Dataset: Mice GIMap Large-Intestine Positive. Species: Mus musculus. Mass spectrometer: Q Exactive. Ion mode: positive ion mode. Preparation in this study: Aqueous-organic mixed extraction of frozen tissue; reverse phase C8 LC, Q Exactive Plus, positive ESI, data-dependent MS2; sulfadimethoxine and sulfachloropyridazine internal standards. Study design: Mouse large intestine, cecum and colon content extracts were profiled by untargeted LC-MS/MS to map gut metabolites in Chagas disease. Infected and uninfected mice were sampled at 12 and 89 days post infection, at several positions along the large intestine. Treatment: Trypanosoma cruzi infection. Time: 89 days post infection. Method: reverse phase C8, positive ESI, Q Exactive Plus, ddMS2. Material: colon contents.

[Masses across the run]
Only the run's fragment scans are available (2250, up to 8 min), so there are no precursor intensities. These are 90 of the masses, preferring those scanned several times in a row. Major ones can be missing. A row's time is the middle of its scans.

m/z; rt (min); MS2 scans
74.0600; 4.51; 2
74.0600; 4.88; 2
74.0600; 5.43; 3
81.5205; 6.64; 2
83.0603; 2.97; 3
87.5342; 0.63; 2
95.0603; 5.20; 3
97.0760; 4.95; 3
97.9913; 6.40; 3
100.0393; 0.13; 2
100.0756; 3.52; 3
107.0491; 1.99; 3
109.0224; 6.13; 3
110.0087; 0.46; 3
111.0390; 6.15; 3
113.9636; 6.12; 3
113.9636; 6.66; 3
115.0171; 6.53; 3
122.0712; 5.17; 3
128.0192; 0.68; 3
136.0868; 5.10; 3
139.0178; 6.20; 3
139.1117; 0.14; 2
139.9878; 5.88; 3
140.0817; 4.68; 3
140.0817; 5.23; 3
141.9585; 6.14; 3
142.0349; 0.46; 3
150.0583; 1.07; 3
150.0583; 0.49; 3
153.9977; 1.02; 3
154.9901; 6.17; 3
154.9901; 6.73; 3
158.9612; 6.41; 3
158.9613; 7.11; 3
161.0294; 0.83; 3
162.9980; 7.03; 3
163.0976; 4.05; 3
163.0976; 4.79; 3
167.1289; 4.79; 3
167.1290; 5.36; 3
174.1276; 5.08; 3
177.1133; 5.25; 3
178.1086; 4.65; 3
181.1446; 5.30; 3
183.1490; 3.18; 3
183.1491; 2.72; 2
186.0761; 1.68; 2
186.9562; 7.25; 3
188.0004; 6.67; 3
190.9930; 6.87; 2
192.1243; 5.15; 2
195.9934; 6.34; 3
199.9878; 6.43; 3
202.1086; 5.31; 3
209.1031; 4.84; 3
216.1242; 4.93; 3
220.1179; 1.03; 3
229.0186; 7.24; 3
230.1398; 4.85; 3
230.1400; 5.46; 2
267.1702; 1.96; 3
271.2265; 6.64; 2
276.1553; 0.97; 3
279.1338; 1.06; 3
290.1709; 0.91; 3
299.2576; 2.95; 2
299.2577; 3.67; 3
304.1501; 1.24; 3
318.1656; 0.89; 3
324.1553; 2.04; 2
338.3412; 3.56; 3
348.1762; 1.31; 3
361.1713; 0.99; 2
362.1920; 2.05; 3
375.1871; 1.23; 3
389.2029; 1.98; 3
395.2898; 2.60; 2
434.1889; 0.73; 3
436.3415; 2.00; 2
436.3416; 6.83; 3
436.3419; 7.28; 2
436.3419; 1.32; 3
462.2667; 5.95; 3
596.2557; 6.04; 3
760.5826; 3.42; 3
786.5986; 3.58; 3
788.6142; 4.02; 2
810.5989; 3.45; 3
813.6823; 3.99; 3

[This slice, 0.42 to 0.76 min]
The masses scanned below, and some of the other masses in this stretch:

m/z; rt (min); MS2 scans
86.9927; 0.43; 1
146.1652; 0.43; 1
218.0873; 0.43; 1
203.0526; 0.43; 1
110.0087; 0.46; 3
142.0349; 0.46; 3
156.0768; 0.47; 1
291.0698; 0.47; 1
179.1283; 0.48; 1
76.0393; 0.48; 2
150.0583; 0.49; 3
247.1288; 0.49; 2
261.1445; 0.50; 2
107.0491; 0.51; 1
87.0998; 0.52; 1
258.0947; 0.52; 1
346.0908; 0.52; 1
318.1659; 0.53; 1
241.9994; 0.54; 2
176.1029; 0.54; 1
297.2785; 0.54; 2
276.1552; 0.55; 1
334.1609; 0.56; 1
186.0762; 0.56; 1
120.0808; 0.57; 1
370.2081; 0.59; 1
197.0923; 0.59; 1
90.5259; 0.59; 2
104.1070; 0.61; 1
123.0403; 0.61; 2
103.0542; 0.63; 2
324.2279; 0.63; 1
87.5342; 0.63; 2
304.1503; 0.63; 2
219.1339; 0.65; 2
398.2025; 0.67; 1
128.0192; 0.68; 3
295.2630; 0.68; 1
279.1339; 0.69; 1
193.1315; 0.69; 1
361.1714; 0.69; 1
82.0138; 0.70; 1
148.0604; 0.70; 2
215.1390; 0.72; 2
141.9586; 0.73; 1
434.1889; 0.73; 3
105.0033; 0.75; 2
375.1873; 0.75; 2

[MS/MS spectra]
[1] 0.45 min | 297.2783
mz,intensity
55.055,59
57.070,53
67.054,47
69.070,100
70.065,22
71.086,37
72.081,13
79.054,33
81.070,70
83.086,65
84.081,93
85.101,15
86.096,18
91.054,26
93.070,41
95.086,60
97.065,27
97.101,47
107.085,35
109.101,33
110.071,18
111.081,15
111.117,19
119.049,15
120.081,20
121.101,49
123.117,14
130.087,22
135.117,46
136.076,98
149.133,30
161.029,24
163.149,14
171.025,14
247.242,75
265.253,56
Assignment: Neutral losses: CH4O to 265.253. Small ions: 123.117 C9H15+, 111.117 C8H15+, 111.081 C7H11O+, 109.101 C8H13+, 97.101 C7H13+, 97.065 C6H9O+, 95.086 C7H11+, 93.070 C7H9+, 91.054 C7H7+, 86.096 C5H12N+, 85.101 C6H13+, 84.081 C5H10N+, 83.086 C6H11+, 81.070 C6H9+, 79.054 C6H7+, 72.081 C4H10N+, 71.086 C5H11+, 70.065 C4H8N+, 69.070 C5H9+, 67.054 C5H7+, 57.070 C4H9+, 55.055 C4H7+. No confident formula. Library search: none.

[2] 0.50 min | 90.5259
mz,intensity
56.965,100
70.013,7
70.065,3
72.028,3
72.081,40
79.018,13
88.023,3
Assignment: No confident formula. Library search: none.

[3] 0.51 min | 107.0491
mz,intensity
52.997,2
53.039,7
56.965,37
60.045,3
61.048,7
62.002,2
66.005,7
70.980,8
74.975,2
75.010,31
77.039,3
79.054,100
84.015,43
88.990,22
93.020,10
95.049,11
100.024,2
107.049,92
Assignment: Ion formula C7H7O+; adduct and structure open. May be an in-source fragment.

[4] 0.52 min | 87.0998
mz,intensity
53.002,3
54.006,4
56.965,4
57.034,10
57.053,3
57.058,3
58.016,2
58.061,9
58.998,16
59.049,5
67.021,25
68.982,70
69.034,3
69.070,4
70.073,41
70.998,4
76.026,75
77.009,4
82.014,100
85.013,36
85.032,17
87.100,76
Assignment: Best ion formula, uncertain: C5H12N+. What was isolated is the M+1 isotope of that ion.

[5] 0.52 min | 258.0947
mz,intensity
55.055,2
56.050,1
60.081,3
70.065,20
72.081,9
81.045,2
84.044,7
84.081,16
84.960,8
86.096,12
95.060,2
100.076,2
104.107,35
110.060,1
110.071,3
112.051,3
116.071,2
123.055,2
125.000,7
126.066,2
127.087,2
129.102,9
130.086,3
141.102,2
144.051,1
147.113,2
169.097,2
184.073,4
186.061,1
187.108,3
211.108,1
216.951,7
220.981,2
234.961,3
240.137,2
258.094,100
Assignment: Tentatively Methyl 2-acetamido-2-deoxy-glucopyranoside, COC1OC(CO)C(O)C(O)C1NC(C)=O or a related isomer (C9H17NO6, [M+Na]+). This ion alone may not settle the call.
Assigned peaks:
- 55.055 C4H7+
- 60.081 C3H10N+
- 70.065 C4H8N+
- 72.081 C4H10N+
- 84.044 C4H6NO+
- 84.081 C5H10N+
- 86.096 C5H12N+
- 100.076 C5H10NO+
- 104.107 C5H14NO+
- 110.060 C6H8NO+
- 116.071 C5H10NO2+
- 130.086 C6H12NO2+
- 258.094 C9H17NNaO6+ precursor

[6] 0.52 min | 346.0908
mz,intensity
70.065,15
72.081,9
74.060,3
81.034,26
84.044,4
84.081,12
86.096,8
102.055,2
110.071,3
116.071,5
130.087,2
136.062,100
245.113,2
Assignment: Tentatively COP(=O)(O)OCC1OC(n2cnc3c(N)ncnc32)CC1O or a related isomer (C11H16N5O6P, [M+H]+). Class: Purine nucleotides.
Possible structures for C11H16N5O6P [M+H]+ (probability):
- COP(=O)(O)OCC1OC(n2cnc3c(N)ncnc32)CC1O 0.14
- COC1CC(n2cnc3c(N)ncnc32)OC1COP(=O)(O)O 0.13
- none of these 0.73
Assigned peaks:
- 70.065 C4H8N+
- 72.081 C4H10N+
- 81.034 C5H5O+
- 84.081 C5H10N+
- 86.096 C5H12N+
- 116.071 C5H10NO2+
- 136.062 C5H6N5+

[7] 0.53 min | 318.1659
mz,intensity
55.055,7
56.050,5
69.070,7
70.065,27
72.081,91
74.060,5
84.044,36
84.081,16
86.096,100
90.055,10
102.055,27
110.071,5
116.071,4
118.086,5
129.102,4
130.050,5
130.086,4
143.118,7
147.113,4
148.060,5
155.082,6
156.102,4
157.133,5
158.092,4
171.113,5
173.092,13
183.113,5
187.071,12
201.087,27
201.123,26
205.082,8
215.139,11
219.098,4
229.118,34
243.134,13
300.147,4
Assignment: C13H24N3O6+; most likely C13H23N3O6 as [M+H]+. No structure assigned.
Assigned peaks:
- 55.055 C4H7+
- 56.050 C3H6N+
- 69.070 C5H9+
- 70.065 C4H8N+
- 72.081 C4H10N+
- 74.060 C3H8NO+
- 84.044 C4H6NO+
- 84.081 C5H10N+
- 86.096 C5H12N+
- 90.055 C3H8NO2+
- 102.055 C4H8NO2+
- 110.071 C5H8N3+
- 116.071 C5H10NO2+
- 118.086 C5H12NO2+
- 129.102 C6H13N2O+
- 130.050 C5H8NO3+
- 130.086 C6H12NO2+
- 143.118 C7H15N2O+
- 148.060 C5H10NO4+
- 155.082 C7H11N2O2+
- 157.133 C8H17N2O+
- 171.113 C8H15N2O2+
- 173.092 C7H13N2O3+
- 183.113 C9H15N2O2+
- 187.071 C7H11N2O4+
- 201.087 C8H13N2O4+
- 201.123 C9H17N2O3+
- 205.082 C7H13N2O5+
- 215.139 C10H19N2O3+
- 219.098 C8H15N2O5+ (loss of C5H9NO)
- 229.118 C10H17N2O4+ (loss of C3H7NO2)
- 243.134 C11H19N2O4+ (loss of C2H5NO2)

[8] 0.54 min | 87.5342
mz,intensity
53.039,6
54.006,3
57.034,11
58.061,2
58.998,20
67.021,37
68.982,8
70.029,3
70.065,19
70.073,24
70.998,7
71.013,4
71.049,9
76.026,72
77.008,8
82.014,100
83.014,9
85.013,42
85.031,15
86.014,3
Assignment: No confident formula. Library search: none.

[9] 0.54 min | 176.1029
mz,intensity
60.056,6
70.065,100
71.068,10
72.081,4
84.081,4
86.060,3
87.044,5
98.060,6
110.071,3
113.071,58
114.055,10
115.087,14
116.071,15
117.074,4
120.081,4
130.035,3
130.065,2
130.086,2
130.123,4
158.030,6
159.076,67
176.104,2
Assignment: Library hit: Citrulline; C6H13N3O3; [M+H]+; NC(=O)NCCCC(N)C(=O)O.
Assigned peaks:
- 70.065 C4H8N+
- 86.060 C4H8NO+ (loss of C2H6N2O2)
- 113.071 C5H9N2O+ (loss of CH5NO2)
- 114.055 C5H8NO2+ (loss of CH6N2O)
- 115.087 C5H11N2O+ (loss of CH3NO2)
- 116.071 C5H10NO2+ (loss of CH4N2O)
- 159.076 C6H11N2O3+ (loss of NH3)
- 176.104 C6H14N3O3+ precursor

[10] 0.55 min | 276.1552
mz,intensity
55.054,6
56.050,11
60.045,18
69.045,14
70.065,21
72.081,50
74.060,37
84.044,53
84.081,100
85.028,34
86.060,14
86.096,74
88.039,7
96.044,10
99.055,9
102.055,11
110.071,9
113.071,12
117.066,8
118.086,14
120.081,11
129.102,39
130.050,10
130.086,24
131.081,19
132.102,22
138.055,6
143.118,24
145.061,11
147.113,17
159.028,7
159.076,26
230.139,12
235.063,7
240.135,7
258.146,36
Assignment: C11H22N3O5+; most likely C11H21N3O5 as [M+H]+. No structure assigned.
Assigned peaks:
- 55.054 C4H7+
- 56.050 C3H6N+
- 60.045 C2H6NO+
- 69.045 C3H5N2+
- 70.065 C4H8N+
- 72.081 C4H10N+
- 74.060 C3H8NO+
- 84.044 C4H6NO+
- 84.081 C5H10N+
- 85.028 C4H5O2+
- 86.060 C4H8NO+
- 86.096 C5H12N+
- 88.039 C3H6NO2+
- 96.044 C5H6NO+
- 99.055 C4H7N2O+
- 102.055 C4H8NO2+
- 110.071 C5H8N3+
- 113.071 C5H9N2O+
- 117.066 C4H9N2O2+
- 118.086 C5H12NO2+
- 120.081 C8H10N+
- 129.102 C6H13N2O+
- 130.050 C5H8NO3+
- 130.086 C6H12NO2+
- 131.081 C5H11N2O2+
- 132.102 C6H14NO2+
- 138.055 C7H8NO2+
- 143.118 C7H15N2O+
- 145.061 C5H9N2O3+
- 147.113 C6H15N2O2+
- 159.076 C6H11N2O3+

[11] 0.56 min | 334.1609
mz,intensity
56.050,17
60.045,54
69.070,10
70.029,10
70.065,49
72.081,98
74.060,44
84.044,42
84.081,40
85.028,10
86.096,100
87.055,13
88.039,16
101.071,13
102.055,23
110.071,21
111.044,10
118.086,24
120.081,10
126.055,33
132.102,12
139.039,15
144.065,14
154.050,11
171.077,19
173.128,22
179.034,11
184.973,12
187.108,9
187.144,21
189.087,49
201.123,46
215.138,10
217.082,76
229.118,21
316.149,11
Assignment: C13H24N3O7+; most likely C13H23N3O7 as [M+H]+. No structure assigned.
Possible structures for C13H23N3O7 [M+H]+ (probability):
- Ser-Glu-Val, CC(C)C(NC(=O)C(CCC(=O)O)NC(=O)C(N)CO)C(=O)O 0.11
- Glu-Val-Ser, CC(C)C(NC(=O)C(N)CCC(=O)O)C(=O)NC(CO)C(=O)O 0.03
- none of these 0.86
Assigned peaks:
- 56.050 C3H6N+
- 60.045 C2H6NO+
- 69.070 C5H9+
- 70.029 C3H4NO+
- 70.065 C4H8N+
- 72.081 C4H10N+
- 74.060 C3H8NO+
- 84.044 C4H6NO+
- 84.081 C5H10N+
- 85.028 C4H5O2+
- 86.096 C5H12N+
- 87.055 C3H7N2O+
- 88.039 C3H6NO2+
- 101.071 C4H9N2O+
- 102.055 C4H8NO2+
- 110.071 C5H8N3+
- 111.044 C6H7O2+
- 118.086 C5H12NO2+
- 120.081 C8H10N+
- 126.055 C6H8NO2+
- 132.102 C6H14NO2+
- 139.039 C7H7O3+
- 144.065 C6H10NO3+
- 154.050 C7H8NO3+
- 171.077 C7H11N2O3+
- 173.128 C8H17N2O2+
- 179.034 C9H7O4+
- 187.108 C8H15N2O3+
- 187.144 C9H19N2O2+
- 189.087 C7H13N2O4+
- 201.123 C9H17N2O3+
- 217.082 C8H13N2O5+
- 229.118 C10H17N2O4+
- 316.149 C13H22N3O6+ (loss of H2O)

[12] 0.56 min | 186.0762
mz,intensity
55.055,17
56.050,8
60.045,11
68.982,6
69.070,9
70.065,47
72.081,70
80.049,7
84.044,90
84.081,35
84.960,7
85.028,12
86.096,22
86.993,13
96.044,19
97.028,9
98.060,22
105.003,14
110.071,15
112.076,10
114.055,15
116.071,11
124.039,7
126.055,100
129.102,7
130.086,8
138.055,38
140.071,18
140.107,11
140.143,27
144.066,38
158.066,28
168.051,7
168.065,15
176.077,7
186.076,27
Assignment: Ion formula C8H12NO4+; adduct and structure open.
Assigned peaks:
- 55.055 C4H7+
- 56.050 C3H6N+
- 60.045 C2H6NO+
- 69.070 C5H9+
- 70.065 C4H8N+
- 72.081 C4H10N+
- 80.049 C5H6N+
- 84.044 C4H6NO+
- 84.081 C5H10N+
- 85.028 C4H5O2+
- 86.096 C5H12N+ (loss of C3O4)
- 96.044 C5H6NO+ (loss of C3H6O3)
- 97.028 C5H5O2+ (loss of C3H7NO2)
- 98.060 C5H8NO+ (loss of C3H4O3)
- 112.076 C6H10NO+ (loss of C2H2O3)
- 114.055 C5H8NO2+ (loss of C3H4O2)
- 116.071 C5H10NO2+ (loss of C3H2O2)
- 124.039 C6H6NO2+ (loss of C2H6O2)
- 126.055 C6H8NO2+ (loss of C2H4O2)
- 130.086 C6H12NO2+ (loss of C2O2)
- 138.055 C7H8NO2+ (loss of CH4O2)
- 140.071 C7H10NO2+ (loss of CH2O2)
- 144.066 C6H10NO3+ (loss of C2H2O)
- 168.065 C8H10NO3+ (loss of H2O)
- 186.076 C8H12NO4+ precursor

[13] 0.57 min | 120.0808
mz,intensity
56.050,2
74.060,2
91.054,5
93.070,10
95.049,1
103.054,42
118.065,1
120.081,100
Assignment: Ion formula C8H10N+; adduct and structure open.
Assigned peaks:
- 91.054 C7H7+ (loss of CH3N)
- 93.070 C7H9+ (loss of HCN)
- 103.054 C8H7+ (loss of NH3)
- 120.081 C8H10N+ precursor

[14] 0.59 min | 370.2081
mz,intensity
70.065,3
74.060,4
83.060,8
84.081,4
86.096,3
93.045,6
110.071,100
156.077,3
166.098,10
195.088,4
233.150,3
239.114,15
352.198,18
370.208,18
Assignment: C16H28N5O5+; most likely C16H27N5O5 as [M+H]+. No structure assigned.
Assigned peaks:
- 83.060 C4H7N2+
- 93.045 C5H5N2+
- 110.071 C5H8N3+
- 166.098 C8H12N3O+
- 239.114 C10H15N4O3+
- 352.198 C16H26N5O4+ (loss of H2O)
- 370.208 C16H28N5O5+ precursor

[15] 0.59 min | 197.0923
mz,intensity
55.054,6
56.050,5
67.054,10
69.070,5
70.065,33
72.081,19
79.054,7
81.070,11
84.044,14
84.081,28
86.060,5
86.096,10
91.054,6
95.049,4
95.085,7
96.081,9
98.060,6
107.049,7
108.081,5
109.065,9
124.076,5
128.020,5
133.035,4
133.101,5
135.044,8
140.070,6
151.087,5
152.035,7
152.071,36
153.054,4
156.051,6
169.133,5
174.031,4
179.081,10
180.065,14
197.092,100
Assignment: Ion formula C9H13N2O3+; adduct and structure open.
Assigned peaks:
- 55.054 C4H7+
- 56.050 C3H6N+
- 67.054 C5H7+
- 69.070 C5H9+
- 70.065 C4H8N+
- 72.081 C4H10N+
- 79.054 C6H7+
- 81.070 C6H9+
- 84.044 C4H6NO+
- 84.081 C5H10N+
- 86.060 C4H8NO+
- 91.054 C7H7+
- 95.049 C6H7O+
- 95.085 C7H11+
- 96.081 C6H10N+
- 98.060 C5H8NO+ (loss of C4H5NO2)
- 107.049 C7H7O+ (loss of C2H6N2O2)
- 108.081 C7H10N+ (loss of C2H3NO3)
- 109.065 C7H9O+ (loss of C2H4N2O2)
- 124.076 C7H10NO+ (loss of C2H3NO2)
- 135.044 C8H7O2+ (loss of CH6N2O)
- 140.070 C7H10NO2+ (loss of C2H3NO)
- 151.087 C8H11N2O+ (loss of CH2O2)
- 152.035 C7H6NO3+ (loss of C2H7N)
- 152.071 C8H10NO2+ (loss of CH3NO)
- 153.054 C8H9O3+ (loss of CH4N2)
- 179.081 C9H11N2O2+ (loss of H2O)
- 180.065 C9H10NO3+ (loss of NH3)
- 197.092 C9H13N2O3+ precursor

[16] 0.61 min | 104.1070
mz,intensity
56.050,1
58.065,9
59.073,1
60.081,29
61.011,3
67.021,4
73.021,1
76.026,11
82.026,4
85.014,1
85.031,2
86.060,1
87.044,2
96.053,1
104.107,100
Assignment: [M]+ of C5H14NO, probably Choline, C[N+](C)(C)CCO. A better scan would help confirm this.
Possible structures for C5H14NO [M]+ (probability):
- Choline, C[N+](C)(C)CCO 0.86
- none of these 0.14
Assigned peaks:
- 56.050 C3H6N+
- 58.065 C3H8N+ dimethyliminium
- 60.081 C3H10N+ protonated trimethylamine
- 104.107 C5H14NO+ precursor

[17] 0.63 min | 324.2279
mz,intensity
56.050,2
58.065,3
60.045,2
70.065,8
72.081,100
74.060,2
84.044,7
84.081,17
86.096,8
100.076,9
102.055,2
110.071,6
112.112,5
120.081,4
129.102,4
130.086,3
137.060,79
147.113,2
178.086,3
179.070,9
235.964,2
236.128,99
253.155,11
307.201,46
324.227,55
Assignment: C17H30N3O3+; most likely C17H29N3O3 as [M+H]+. No structure assigned.
Possible structures for C17H29N3O3 [M+H]+ (probability):
- COc1cc(CCC(=O)NCCCNCCCCN)ccc1O (in silico) 0.19
- COc1cc(CCC(=O)NCCCCNCCCN)ccc1O (in silico) 0.03
- none of these 0.78
Assigned peaks:
- 70.065 C4H8N+
- 72.081 C4H10N+
- 84.044 C4H6NO+
- 84.081 C5H10N+
- 86.096 C5H12N+
- 100.076 C5H10NO+
- 110.071 C5H8N3+
- 112.112 C7H14N+
- 137.060 C8H9O2+
- 179.070 C10H11O3+
- 236.128 C13H18NO3+ (loss of C4H12N2)
- 253.155 C13H21N2O3+ (loss of C4H9N)
- 307.201 C17H27N2O3+ (loss of NH3)
- 324.227 C17H30N3O3+ precursor

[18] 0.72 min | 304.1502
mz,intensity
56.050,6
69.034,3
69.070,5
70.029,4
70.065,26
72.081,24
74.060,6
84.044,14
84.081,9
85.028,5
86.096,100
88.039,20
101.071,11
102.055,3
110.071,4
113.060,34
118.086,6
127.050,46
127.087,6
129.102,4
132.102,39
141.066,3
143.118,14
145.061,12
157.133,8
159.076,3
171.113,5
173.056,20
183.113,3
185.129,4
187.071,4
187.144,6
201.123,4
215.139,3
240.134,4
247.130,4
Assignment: C12H22N3O6+; most likely C12H21N3O6 as [M+H]+. No structure assigned.
Possible structures for C12H21N3O6 [M+H]+ (probability):
- Gly-Asp-Leu, CC(C)CC(NC(=O)C(CC(=O)O)NC(=O)CN)C(=O)O 0.11
- Gly-Asp-Ile, CCC(C)C(NC(=O)C(CC(=O)O)NC(=O)CN)C(=O)O 0.11
- none of these 0.78
Assigned peaks:
- 56.050 C3H6N+
- 69.070 C5H9+
- 70.065 C4H8N+
- 72.081 C4H10N+
- 74.060 C3H8NO+
- 84.044 C4H6NO+
- 84.081 C5H10N+
- 85.028 C4H5O2+
- 86.096 C5H12N+
- 88.039 C3H6NO2+
- 101.071 C4H9N2O+
- 113.060 C6H9O2+
- 118.086 C5H12NO2+
- 127.050 C5H7N2O2+
- 127.087 C6H11N2O+
- 132.102 C6H14NO2+
- 143.118 C7H15N2O+
- 145.061 C5H9N2O3+
- 157.133 C8H17N2O+
- 171.113 C8H15N2O2+
- 173.056 C6H9N2O4+
- 187.144 C9H19N2O2+
- 201.123 C9H17N2O3+
- 240.134 C11H18N3O3+ (loss of CH2O2 + H2O)

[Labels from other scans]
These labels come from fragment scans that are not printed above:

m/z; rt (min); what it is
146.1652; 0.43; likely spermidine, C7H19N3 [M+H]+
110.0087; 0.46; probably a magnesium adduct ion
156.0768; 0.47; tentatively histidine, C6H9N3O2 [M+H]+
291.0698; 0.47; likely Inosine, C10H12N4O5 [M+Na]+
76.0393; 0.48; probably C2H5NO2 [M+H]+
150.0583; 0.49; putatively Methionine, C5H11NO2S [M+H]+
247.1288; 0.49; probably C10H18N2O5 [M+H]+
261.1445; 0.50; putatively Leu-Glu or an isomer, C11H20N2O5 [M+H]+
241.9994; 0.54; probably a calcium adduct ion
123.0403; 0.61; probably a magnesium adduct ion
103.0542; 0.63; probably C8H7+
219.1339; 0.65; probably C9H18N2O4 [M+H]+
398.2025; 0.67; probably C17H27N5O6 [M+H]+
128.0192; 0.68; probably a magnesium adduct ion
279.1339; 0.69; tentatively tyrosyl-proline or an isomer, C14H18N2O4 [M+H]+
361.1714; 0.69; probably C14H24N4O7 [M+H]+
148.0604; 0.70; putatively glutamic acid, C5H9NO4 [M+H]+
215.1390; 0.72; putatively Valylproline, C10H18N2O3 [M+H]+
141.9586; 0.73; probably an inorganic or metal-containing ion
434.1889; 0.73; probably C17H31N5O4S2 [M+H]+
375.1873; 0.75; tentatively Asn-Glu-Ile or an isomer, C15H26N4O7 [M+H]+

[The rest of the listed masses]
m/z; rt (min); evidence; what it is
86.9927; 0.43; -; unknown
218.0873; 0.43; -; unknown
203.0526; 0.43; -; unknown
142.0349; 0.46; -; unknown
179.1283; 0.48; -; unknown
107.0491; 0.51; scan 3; probably C7H7O+
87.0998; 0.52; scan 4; perhaps an isotope peak of C5H12N+
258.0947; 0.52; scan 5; tentatively Methyl 2-acetamido-2-deoxy-glucopyranoside or an isomer, C9H17NO6 [M+Na]+
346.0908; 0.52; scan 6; tentatively COP(=O)(O)OCC1OC(n2cnc3c(N)ncnc32)CC1O or an isomer, C11H16N5O6P [M+H]+
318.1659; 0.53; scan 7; probably C13H23N3O6 [M+H]+
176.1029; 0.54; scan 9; putatively Citrulline, C6H13N3O3 [M+H]+
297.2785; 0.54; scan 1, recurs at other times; unknown (perhaps background, or a peak's tail)
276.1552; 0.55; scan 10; probably C11H21N3O5 [M+H]+
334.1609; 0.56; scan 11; probably C13H23N3O7 [M+H]+
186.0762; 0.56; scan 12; C8H12NO4+
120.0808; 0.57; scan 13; C8H10N+
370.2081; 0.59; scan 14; probably C16H27N5O5 [M+H]+
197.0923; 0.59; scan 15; C9H13N2O3+
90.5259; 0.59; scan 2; unknown
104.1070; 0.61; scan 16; likely Choline, C5H14NO [M]+
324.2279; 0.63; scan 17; probably C17H29N3O3 [M+H]+
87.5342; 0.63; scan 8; unknown
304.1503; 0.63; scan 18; probably C12H21N3O6 [M+H]+
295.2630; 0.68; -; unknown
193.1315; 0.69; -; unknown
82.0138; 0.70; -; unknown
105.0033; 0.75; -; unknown